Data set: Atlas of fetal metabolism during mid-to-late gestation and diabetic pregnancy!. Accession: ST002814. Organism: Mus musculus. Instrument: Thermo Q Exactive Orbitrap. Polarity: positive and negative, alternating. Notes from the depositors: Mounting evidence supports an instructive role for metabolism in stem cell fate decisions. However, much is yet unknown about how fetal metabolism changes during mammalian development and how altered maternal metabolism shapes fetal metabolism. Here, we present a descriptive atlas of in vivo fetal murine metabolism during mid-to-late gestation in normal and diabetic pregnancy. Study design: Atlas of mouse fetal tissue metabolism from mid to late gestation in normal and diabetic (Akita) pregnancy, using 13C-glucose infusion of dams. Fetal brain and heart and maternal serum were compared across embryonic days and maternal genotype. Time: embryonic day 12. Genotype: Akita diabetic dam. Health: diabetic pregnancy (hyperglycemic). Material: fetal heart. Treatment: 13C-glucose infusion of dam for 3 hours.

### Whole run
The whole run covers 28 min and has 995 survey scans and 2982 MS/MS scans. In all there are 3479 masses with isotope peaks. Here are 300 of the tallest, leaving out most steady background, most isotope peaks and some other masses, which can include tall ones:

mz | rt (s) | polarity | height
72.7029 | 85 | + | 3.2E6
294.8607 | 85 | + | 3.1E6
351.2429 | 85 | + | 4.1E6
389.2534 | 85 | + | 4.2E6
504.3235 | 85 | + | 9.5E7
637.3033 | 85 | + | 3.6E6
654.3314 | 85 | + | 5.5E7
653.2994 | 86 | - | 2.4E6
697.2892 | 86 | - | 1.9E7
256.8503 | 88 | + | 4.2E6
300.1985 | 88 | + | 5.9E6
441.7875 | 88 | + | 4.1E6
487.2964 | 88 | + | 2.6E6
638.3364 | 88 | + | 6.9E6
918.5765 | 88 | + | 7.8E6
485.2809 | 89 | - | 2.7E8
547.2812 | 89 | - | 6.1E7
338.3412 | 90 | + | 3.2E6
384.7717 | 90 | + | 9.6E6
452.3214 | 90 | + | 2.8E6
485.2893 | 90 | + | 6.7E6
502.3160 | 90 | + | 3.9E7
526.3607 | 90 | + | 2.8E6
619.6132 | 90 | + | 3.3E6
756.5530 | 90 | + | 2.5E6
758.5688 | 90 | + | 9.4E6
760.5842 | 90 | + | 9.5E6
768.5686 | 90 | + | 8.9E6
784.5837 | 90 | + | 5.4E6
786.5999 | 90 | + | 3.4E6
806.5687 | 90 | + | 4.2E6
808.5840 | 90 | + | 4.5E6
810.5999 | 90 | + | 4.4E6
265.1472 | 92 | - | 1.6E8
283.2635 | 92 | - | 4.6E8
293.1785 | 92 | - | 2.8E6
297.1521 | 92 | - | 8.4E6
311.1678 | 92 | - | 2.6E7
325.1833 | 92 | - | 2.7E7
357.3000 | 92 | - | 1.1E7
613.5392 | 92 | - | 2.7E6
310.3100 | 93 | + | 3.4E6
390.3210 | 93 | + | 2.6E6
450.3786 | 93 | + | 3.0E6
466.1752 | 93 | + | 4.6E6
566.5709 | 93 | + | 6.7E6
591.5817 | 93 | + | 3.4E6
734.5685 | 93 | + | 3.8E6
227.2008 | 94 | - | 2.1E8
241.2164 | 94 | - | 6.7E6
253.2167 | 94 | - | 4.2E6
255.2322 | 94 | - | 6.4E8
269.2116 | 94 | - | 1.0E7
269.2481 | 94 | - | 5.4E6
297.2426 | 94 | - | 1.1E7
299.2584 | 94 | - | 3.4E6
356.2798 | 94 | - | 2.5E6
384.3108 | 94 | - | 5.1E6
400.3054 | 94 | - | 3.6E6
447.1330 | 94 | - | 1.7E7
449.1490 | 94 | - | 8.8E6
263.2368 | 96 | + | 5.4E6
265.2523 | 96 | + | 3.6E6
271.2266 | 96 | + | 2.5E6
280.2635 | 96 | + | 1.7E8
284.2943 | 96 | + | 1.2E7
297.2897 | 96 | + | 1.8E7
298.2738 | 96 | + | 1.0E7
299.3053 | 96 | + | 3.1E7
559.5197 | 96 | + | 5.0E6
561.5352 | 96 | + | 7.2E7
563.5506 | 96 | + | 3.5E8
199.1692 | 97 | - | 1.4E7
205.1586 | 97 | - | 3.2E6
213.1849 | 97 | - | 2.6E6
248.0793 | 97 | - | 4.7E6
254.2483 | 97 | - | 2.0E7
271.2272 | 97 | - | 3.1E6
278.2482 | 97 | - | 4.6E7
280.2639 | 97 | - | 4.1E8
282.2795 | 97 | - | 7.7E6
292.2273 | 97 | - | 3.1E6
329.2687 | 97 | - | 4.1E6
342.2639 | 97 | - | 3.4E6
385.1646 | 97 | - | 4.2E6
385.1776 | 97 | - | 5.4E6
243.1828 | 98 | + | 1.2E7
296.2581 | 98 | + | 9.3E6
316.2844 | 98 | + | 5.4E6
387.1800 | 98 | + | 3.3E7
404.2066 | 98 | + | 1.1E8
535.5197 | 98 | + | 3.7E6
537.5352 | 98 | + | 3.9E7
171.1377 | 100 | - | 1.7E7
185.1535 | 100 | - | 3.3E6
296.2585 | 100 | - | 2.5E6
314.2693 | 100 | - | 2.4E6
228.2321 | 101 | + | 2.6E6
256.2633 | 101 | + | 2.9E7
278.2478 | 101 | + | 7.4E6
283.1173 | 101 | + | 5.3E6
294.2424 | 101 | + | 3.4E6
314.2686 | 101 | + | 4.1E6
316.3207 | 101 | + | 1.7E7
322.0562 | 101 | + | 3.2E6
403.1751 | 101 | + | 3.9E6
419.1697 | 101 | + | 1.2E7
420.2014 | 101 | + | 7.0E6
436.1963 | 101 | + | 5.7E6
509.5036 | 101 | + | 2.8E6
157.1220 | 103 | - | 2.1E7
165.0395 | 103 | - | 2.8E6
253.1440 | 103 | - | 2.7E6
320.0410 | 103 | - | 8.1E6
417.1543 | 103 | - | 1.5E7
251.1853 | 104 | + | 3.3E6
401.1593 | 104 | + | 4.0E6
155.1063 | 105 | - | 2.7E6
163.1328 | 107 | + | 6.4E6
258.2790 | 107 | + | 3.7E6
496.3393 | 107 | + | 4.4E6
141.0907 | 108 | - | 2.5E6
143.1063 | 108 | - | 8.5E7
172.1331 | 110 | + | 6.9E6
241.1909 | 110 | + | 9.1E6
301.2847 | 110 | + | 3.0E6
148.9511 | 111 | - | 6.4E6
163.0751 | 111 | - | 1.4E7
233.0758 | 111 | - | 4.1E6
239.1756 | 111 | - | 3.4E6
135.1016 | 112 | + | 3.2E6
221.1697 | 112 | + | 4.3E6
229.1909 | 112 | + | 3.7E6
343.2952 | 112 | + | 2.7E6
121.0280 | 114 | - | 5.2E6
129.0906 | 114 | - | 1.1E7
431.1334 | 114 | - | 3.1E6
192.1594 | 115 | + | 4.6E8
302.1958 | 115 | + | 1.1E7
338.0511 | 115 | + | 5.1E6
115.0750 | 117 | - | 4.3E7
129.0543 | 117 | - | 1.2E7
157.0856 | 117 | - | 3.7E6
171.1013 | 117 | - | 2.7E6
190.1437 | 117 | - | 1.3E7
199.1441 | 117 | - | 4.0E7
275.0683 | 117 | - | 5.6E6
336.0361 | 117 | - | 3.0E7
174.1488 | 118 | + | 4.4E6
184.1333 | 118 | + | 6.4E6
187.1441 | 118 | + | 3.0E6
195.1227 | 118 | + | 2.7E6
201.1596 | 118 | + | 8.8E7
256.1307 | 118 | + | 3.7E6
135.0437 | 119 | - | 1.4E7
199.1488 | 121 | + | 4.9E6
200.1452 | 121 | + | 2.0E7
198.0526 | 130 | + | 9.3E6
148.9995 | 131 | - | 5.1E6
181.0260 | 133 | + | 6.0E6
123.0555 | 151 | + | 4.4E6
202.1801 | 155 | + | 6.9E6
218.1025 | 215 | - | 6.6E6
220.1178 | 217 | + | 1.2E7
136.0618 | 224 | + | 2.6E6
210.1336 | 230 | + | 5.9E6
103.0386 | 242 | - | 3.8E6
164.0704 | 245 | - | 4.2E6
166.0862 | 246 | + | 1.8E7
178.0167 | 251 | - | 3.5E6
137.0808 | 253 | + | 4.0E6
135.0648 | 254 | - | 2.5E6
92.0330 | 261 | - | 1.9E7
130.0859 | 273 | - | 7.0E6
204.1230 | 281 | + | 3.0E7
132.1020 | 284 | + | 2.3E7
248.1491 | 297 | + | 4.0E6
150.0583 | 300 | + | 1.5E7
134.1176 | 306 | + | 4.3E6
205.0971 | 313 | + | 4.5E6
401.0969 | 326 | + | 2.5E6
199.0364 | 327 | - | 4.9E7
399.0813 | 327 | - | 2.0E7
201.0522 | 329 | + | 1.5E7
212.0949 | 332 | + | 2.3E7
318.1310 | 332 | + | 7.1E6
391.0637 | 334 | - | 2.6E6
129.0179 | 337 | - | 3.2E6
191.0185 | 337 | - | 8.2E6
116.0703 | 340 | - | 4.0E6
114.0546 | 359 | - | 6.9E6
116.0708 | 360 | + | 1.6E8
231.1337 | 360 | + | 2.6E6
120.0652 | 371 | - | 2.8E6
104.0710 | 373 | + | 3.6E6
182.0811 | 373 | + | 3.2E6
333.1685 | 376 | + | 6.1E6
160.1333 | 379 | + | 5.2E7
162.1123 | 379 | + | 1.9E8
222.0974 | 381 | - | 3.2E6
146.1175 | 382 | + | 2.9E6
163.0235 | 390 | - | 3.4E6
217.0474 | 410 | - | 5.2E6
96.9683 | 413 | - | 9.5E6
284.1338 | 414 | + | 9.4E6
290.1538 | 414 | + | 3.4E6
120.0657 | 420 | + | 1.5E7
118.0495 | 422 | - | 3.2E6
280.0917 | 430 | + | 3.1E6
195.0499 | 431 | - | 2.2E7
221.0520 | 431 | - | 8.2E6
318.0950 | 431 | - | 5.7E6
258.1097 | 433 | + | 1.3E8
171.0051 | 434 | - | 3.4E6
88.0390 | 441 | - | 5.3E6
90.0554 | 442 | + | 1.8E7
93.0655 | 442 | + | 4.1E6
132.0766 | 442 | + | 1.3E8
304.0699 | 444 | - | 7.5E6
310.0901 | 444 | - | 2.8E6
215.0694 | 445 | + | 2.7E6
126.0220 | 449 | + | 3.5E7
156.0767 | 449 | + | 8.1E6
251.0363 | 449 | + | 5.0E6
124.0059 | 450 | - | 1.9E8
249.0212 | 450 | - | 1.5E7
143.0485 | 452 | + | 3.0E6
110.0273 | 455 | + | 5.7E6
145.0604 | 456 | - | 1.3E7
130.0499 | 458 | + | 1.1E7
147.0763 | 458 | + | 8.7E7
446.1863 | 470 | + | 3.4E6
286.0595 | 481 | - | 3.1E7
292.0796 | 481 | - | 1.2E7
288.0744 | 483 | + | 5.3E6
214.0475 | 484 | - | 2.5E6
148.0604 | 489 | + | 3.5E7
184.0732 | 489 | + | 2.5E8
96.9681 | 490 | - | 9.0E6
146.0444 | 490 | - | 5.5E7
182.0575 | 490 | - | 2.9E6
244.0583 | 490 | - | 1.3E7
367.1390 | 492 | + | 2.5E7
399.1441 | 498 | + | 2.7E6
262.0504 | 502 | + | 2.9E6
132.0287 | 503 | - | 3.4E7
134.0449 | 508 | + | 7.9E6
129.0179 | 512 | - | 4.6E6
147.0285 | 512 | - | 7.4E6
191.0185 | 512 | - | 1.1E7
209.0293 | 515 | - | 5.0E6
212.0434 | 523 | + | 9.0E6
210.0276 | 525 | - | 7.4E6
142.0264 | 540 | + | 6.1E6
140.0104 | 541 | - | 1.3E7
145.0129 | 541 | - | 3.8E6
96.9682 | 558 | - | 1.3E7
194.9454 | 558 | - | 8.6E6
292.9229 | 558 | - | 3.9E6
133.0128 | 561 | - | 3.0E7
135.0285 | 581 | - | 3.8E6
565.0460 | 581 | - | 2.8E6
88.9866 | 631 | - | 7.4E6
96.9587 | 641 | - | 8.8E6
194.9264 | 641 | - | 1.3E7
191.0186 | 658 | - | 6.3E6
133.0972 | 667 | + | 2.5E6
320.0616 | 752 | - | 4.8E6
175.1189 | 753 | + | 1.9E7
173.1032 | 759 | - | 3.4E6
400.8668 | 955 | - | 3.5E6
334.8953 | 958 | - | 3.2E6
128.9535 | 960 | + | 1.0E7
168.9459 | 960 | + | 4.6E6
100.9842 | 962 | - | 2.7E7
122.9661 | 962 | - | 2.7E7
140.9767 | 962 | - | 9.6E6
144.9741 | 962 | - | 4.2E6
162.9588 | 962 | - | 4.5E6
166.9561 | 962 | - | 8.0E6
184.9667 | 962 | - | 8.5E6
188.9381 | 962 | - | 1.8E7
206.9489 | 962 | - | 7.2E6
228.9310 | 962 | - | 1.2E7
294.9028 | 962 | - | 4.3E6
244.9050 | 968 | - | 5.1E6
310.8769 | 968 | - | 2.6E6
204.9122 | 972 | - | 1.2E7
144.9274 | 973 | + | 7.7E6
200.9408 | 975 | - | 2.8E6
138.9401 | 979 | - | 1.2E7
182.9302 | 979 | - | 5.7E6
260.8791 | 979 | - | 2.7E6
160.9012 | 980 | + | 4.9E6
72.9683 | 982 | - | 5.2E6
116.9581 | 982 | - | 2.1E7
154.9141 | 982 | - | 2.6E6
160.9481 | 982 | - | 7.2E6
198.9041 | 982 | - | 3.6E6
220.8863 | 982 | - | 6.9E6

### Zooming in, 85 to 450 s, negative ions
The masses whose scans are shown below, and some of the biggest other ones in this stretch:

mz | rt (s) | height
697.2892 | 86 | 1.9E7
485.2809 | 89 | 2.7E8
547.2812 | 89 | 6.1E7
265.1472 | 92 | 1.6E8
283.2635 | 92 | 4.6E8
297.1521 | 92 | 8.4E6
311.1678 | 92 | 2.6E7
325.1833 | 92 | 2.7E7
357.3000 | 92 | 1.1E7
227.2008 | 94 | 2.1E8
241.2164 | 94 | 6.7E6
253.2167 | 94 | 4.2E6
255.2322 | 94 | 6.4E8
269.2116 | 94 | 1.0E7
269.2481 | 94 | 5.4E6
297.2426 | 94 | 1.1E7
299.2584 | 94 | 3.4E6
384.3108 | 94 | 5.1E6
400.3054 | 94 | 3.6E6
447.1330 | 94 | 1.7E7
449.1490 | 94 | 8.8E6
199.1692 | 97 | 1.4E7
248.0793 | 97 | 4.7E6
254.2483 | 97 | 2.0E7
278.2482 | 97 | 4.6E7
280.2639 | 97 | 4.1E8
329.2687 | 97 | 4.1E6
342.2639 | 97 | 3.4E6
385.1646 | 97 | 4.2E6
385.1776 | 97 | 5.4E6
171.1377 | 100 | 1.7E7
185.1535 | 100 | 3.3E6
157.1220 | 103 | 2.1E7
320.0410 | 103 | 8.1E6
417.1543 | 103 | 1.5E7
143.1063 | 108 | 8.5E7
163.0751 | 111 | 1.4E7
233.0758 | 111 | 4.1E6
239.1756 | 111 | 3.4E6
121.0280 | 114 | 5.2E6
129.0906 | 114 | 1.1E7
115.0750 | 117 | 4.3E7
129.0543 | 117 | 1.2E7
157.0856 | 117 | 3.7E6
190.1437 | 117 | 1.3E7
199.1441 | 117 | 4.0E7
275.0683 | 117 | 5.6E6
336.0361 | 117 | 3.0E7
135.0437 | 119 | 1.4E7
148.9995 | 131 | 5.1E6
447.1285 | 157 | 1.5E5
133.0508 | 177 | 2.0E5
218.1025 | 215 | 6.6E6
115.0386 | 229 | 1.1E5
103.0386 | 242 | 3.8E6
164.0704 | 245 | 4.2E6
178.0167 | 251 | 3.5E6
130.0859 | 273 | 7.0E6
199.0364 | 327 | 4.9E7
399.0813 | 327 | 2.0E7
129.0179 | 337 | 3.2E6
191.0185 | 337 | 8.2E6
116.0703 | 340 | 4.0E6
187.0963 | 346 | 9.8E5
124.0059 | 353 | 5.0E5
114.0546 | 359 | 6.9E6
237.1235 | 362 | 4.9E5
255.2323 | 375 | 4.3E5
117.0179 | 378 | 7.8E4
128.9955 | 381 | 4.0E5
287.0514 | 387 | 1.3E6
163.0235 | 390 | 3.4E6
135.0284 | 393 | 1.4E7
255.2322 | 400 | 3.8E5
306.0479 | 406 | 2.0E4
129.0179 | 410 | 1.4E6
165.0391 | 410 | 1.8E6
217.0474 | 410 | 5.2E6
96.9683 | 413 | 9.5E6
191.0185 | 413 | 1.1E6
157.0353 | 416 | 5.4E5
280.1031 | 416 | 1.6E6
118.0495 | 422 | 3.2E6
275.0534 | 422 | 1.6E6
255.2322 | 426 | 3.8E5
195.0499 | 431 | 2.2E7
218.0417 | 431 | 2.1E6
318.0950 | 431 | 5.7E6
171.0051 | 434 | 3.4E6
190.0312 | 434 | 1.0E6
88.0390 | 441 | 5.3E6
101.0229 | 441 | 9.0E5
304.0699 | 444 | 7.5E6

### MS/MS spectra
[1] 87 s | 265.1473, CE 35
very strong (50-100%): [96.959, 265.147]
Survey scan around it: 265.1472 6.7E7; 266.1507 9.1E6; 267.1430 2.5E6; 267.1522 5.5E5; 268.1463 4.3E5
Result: Tentative composition C12H25O4S-.

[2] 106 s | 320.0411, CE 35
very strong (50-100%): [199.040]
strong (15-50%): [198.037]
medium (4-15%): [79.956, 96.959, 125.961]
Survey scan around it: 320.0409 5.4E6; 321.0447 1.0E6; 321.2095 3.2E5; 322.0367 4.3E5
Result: Tentative composition C15H14NO3S2-. This scan alone may not settle the call. (p = 0.70).
Peak assignments: 199.040 = C12H7O3- (loss of C3H7NS2); 198.037 = C9H10O3S-•
Chance of each structure for C15H15NO3S2 [M-H]-: 3-phenothiazin-10-ylpropane-1-sulfonic acid, O=S(=O)(O)CCCN1c2ccccc2Sc2ccccc21, p=0.28; 1-phenothiazin-10-ylpropane-1-sulfonic acid, CCC(N1c2ccccc2Sc2ccccc21)S(=O)(=O)O, p=0.03; C=C1Sc2ccc3ccccc3c2N1CCCS(=O)(=O)O, p=0.03; none of these, p=0.66

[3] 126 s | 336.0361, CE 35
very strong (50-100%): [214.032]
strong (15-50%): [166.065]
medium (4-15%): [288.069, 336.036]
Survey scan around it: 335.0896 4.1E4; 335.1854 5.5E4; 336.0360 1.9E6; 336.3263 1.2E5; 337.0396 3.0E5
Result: Candidate ion formulas, none certain: C15H14NO4S2- 0.37.

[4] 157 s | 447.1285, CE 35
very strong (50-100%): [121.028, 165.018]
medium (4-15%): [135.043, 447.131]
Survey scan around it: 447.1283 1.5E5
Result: Candidate ion formulas, none certain: C20H22F3O8- 0.13.

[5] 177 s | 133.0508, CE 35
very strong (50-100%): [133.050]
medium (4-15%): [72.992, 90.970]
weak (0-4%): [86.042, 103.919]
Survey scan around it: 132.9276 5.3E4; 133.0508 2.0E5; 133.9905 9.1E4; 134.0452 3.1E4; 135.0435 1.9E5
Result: Tentative composition C5H9O4-.

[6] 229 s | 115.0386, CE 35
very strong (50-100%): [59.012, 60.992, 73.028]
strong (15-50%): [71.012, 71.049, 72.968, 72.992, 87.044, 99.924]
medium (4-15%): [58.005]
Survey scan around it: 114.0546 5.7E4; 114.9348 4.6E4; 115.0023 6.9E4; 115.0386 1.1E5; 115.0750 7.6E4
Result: Precursor loses CO to 87.044, C2H2O to 73.028, CO2 to 71.049. The spectrum may be mixed.

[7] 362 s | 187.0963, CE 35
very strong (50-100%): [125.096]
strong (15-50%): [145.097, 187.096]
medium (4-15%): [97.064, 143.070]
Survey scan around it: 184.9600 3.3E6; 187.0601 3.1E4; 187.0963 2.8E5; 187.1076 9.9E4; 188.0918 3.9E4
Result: Tentative composition C9H15O4-. This spectrum alone may not be enough to confirm it.

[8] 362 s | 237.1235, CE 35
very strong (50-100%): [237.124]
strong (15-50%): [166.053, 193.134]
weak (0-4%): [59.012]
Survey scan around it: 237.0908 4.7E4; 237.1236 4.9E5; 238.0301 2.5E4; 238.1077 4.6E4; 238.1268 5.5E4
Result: Tentative composition C12H17N2O3-. This scan alone may not settle the call.

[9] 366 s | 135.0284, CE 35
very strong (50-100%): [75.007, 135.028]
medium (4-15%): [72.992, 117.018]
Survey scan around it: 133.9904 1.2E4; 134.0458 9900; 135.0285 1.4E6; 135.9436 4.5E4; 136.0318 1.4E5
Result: Precursor loses H2O to 117.018, C2H4O2 to 75.007.

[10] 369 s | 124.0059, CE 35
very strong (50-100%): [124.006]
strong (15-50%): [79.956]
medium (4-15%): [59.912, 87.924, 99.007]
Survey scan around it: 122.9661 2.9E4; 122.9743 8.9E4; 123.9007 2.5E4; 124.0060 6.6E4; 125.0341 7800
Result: Reads as inorganic or metal-containing ion. (p = 0.65)

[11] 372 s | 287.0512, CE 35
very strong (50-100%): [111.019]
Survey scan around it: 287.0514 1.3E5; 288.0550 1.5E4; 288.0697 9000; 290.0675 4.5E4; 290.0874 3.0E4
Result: Tentative composition C10H11N2O8-. This scan alone may not settle the call. (p = 0.83).
Chance of each structure for C10H12N2O8 [M-H]-: Orotidine, O=C(O)c1cc(=O)[nH]c(=O)n1C1OC(CO)C(O)C1O, p=0.31; none of these, p=0.69

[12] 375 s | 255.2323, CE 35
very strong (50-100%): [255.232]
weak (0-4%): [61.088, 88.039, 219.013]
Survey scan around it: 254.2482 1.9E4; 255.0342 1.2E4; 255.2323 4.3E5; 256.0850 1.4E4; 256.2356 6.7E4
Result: Tentative composition C16H31O2-.

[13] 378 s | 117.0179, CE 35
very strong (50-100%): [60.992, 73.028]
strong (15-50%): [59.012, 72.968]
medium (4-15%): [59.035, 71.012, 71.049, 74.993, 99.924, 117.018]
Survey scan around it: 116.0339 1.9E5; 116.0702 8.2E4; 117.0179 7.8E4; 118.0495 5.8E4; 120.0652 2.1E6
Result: Precursor loses CO2 to 73.028. The spectrum may be mixed.

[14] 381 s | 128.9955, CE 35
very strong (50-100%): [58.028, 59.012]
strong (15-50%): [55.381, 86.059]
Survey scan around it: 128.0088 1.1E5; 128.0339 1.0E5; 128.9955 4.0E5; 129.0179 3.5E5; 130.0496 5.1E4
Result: Tentative composition CH6O5P-. Possibly formed in the source. Some main peaks are unassigned, so the spectrum may be mixed. The spectrum may be mixed.

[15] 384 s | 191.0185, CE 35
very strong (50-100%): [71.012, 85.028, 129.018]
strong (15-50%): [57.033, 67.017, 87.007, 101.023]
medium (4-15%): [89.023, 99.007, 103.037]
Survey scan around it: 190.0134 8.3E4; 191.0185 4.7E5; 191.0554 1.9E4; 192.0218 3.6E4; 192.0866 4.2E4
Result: The ion is C6H7O7-.

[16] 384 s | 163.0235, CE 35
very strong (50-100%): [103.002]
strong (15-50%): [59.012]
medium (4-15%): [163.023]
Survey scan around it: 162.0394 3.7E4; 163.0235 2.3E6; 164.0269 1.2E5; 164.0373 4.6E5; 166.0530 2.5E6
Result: The ion is C5H7O6-. Some main peaks are unassigned, so the spectrum may be mixed.

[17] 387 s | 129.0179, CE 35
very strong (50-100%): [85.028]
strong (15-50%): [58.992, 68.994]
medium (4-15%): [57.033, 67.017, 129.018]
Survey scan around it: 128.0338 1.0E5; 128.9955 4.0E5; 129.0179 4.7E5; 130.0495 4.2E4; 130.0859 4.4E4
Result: Tentative composition C5H5O4-. The spectrum may be mixed.

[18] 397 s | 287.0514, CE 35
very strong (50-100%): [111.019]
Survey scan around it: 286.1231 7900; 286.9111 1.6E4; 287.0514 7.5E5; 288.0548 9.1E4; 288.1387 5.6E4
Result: Tentative composition C10H11N2O8-. (p = 0.76).
Chance of each structure for C10H12N2O8 [M-H]-: Orotidine, O=C(O)c1cc(=O)[nH]c(=O)n1C1OC(CO)C(O)C1O, p=0.16; none of these, p=0.84

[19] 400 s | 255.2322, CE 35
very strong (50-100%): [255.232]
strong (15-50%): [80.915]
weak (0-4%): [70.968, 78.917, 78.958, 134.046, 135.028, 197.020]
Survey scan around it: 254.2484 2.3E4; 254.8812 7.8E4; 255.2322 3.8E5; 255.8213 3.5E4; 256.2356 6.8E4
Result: The ion is C16H31O2-.

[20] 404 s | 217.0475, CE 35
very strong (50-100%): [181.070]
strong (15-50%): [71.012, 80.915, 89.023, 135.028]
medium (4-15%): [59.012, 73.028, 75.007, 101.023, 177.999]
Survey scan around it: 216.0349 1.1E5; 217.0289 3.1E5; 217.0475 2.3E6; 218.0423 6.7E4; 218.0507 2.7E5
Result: [M+Cl]- of C6H14O6; a weak lead is Mannitol, OCC(O)C(O)C(O)C(O)CO or something close to it.

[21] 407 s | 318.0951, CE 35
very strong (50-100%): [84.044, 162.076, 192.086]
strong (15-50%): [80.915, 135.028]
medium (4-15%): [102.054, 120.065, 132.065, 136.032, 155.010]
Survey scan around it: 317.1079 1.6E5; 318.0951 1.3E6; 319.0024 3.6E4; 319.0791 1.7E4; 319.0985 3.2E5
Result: Unknown.

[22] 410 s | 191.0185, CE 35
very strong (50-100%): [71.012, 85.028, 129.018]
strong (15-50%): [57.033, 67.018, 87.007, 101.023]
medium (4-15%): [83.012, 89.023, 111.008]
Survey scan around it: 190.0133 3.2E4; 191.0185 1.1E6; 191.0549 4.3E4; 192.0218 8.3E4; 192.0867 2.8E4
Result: The ion is C6H7O7-.

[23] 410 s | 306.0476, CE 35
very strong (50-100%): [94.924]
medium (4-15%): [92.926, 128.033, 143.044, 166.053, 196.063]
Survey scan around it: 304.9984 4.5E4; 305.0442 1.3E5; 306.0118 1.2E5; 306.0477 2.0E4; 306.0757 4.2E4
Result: Tentative composition C9H13N3O7P-. This spectrum alone may not be enough to confirm it. Some main peaks are unassigned, so the spectrum may be mixed. The spectrum may be mixed.

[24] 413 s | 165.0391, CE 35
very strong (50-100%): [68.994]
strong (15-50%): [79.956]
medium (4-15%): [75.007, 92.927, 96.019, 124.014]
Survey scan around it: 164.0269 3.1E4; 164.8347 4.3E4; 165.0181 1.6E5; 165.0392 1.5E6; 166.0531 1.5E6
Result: The ion is C5H9O6-. This scan alone may not settle the call. Some main peaks are unassigned, so the spectrum may be mixed.

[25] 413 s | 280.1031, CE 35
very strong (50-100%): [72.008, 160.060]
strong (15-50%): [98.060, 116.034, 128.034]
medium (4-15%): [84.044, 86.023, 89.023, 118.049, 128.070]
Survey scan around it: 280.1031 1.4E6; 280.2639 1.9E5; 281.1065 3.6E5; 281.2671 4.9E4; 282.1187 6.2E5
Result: C10H18NO8-; most likely C10H19NO8 as [M-H]-. No structure assigned.

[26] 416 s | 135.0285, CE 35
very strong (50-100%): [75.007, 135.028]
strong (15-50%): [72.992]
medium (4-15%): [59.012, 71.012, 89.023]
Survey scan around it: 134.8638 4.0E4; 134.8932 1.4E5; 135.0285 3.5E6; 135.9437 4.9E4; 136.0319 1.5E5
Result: Precursor loses CH2O2 to 89.023, C2H4O2 to 75.007.

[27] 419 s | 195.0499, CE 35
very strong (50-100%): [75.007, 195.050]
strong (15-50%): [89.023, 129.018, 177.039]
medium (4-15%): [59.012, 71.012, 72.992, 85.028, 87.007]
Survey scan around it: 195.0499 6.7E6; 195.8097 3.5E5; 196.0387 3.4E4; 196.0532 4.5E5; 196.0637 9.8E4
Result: The ion is C6H11O7-. This scan alone may not settle the call.

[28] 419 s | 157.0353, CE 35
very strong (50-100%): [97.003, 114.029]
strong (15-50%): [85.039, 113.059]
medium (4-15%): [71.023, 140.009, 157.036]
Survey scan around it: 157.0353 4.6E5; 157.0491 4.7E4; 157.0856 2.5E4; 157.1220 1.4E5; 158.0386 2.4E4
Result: The ion is C4H5N4O3-. This scan alone may not settle the call.

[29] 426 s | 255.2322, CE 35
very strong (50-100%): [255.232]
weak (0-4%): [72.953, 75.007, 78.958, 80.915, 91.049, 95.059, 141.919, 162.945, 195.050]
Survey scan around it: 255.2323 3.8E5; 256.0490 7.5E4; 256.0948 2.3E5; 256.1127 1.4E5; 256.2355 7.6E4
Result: Tentative composition C16H31O2-.

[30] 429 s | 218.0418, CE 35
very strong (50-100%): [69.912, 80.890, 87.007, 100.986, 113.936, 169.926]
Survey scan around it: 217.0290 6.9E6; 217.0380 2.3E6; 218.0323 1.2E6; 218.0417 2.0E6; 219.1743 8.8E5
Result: Reads as inorganic or metal-containing ion. (p = 0.65)

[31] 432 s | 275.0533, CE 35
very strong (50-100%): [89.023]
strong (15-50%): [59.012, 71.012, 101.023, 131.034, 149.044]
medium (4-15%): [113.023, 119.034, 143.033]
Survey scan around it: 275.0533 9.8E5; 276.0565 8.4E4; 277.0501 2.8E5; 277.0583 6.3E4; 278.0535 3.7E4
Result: Tentative composition C8H16ClO8-.

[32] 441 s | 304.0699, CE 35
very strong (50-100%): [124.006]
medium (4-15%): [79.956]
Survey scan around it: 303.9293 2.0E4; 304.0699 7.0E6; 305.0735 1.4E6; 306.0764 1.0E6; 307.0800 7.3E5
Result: Tentative composition C8H18NO9S-. Another ion of the same compound would help confirm this. Some main peaks are unassigned, so the spectrum may be mixed.

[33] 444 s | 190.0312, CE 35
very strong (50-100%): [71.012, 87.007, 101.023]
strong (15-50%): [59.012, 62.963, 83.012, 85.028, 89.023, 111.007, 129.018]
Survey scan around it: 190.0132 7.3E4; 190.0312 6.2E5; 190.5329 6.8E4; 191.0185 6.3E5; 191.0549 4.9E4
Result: Reads as multiply charged ion. Another ion of the same compound would help confirm this. (p = 0.90)

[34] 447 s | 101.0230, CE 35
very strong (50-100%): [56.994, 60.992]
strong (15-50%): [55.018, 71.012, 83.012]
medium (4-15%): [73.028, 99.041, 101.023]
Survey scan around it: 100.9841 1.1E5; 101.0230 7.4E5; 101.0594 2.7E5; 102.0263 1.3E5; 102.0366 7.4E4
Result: Precursor loses H2O to 83.012, CH2O to 71.012, CH2O2 to 55.018.

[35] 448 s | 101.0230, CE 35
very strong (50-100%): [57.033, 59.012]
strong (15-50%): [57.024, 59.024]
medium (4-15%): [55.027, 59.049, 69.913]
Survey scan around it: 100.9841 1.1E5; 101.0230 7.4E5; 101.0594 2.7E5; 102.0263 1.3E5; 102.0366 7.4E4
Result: Precursor loses C2H2O to 59.012, CO2 to 57.033.

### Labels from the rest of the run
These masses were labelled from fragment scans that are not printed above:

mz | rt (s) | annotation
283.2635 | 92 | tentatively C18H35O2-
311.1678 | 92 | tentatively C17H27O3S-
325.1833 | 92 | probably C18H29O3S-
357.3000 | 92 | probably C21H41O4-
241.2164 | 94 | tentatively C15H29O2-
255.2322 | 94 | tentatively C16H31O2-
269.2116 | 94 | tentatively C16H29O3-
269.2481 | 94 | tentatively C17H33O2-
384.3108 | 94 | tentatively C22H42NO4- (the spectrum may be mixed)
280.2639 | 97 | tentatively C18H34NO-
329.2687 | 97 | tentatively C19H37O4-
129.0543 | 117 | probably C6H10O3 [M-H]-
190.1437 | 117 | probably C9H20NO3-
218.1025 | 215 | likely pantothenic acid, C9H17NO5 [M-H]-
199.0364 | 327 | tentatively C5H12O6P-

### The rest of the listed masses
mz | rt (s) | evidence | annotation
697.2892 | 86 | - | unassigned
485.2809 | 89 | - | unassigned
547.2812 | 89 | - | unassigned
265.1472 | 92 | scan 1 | tentatively C12H25O4S-
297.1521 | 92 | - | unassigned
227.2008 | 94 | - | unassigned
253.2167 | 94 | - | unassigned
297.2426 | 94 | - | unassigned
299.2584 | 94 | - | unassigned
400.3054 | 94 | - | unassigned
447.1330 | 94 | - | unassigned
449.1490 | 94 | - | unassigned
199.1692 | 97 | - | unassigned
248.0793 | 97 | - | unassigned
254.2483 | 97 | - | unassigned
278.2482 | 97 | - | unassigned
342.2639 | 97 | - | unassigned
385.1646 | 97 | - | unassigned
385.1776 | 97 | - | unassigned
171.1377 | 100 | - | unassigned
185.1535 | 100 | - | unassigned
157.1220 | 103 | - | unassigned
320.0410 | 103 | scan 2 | tentatively C15H14NO3S2-
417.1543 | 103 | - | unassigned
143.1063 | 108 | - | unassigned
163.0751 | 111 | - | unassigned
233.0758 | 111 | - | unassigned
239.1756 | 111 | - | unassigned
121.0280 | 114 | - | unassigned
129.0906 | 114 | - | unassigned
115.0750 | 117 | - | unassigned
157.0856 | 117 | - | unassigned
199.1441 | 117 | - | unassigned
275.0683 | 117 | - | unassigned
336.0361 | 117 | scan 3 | unassigned
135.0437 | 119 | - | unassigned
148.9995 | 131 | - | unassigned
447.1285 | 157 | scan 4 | unassigned
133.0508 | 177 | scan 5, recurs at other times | tentatively C5H9O4- (perhaps background, or a peak's tail)
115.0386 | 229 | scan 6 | unassigned
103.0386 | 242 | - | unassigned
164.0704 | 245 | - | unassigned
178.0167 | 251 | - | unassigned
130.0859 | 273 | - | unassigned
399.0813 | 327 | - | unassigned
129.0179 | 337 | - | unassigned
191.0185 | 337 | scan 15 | probably C6H7O7-
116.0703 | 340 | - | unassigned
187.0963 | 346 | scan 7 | tentatively C9H15O4-
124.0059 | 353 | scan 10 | probably an inorganic or metal-containing ion
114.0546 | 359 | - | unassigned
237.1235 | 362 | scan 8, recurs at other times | tentatively C12H17N2O3- (perhaps background, or a peak's tail)
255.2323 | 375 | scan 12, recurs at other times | tentatively C16H31O2- (perhaps background, or a peak's tail)
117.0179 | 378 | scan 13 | unassigned
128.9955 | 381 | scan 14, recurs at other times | tentatively CH6O5P- (the spectrum may be mixed) (perhaps background, or a peak's tail)
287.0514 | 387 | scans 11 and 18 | tentatively C10H11N2O8-
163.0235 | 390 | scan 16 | probably C5H7O6- (the spectrum may be mixed)
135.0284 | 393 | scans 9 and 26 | unassigned
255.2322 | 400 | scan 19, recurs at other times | probably C16H31O2- (perhaps background, or a peak's tail)
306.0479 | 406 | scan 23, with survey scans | probably an isotope peak of 305.0441, and not the ion that its scan alone suggests
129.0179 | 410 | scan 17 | tentatively C5H5O4- (the spectrum may be mixed)
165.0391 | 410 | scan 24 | probably C5H9O6- (the spectrum may be mixed)
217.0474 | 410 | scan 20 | tentatively Mannitol or an isomer, C6H14O6 [M+Cl]-
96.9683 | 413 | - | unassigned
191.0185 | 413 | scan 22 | probably C6H7O7-
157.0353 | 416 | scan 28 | probably C4H5N4O3-
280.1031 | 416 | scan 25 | probably C10H19NO8 [M-H]-
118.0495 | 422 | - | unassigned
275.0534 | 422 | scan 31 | tentatively C8H16ClO8-
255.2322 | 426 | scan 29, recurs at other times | tentatively C16H31O2- (perhaps background, or a peak's tail)
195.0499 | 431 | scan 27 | probably C6H11O7-
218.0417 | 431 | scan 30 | probably an inorganic or metal-containing ion
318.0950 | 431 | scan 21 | unassigned
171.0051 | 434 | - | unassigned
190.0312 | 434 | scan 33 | probably a multiply charged ion
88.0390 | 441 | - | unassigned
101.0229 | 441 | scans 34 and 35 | unassigned
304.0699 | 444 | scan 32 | tentatively C8H18NO9S- (the spectrum may be mixed)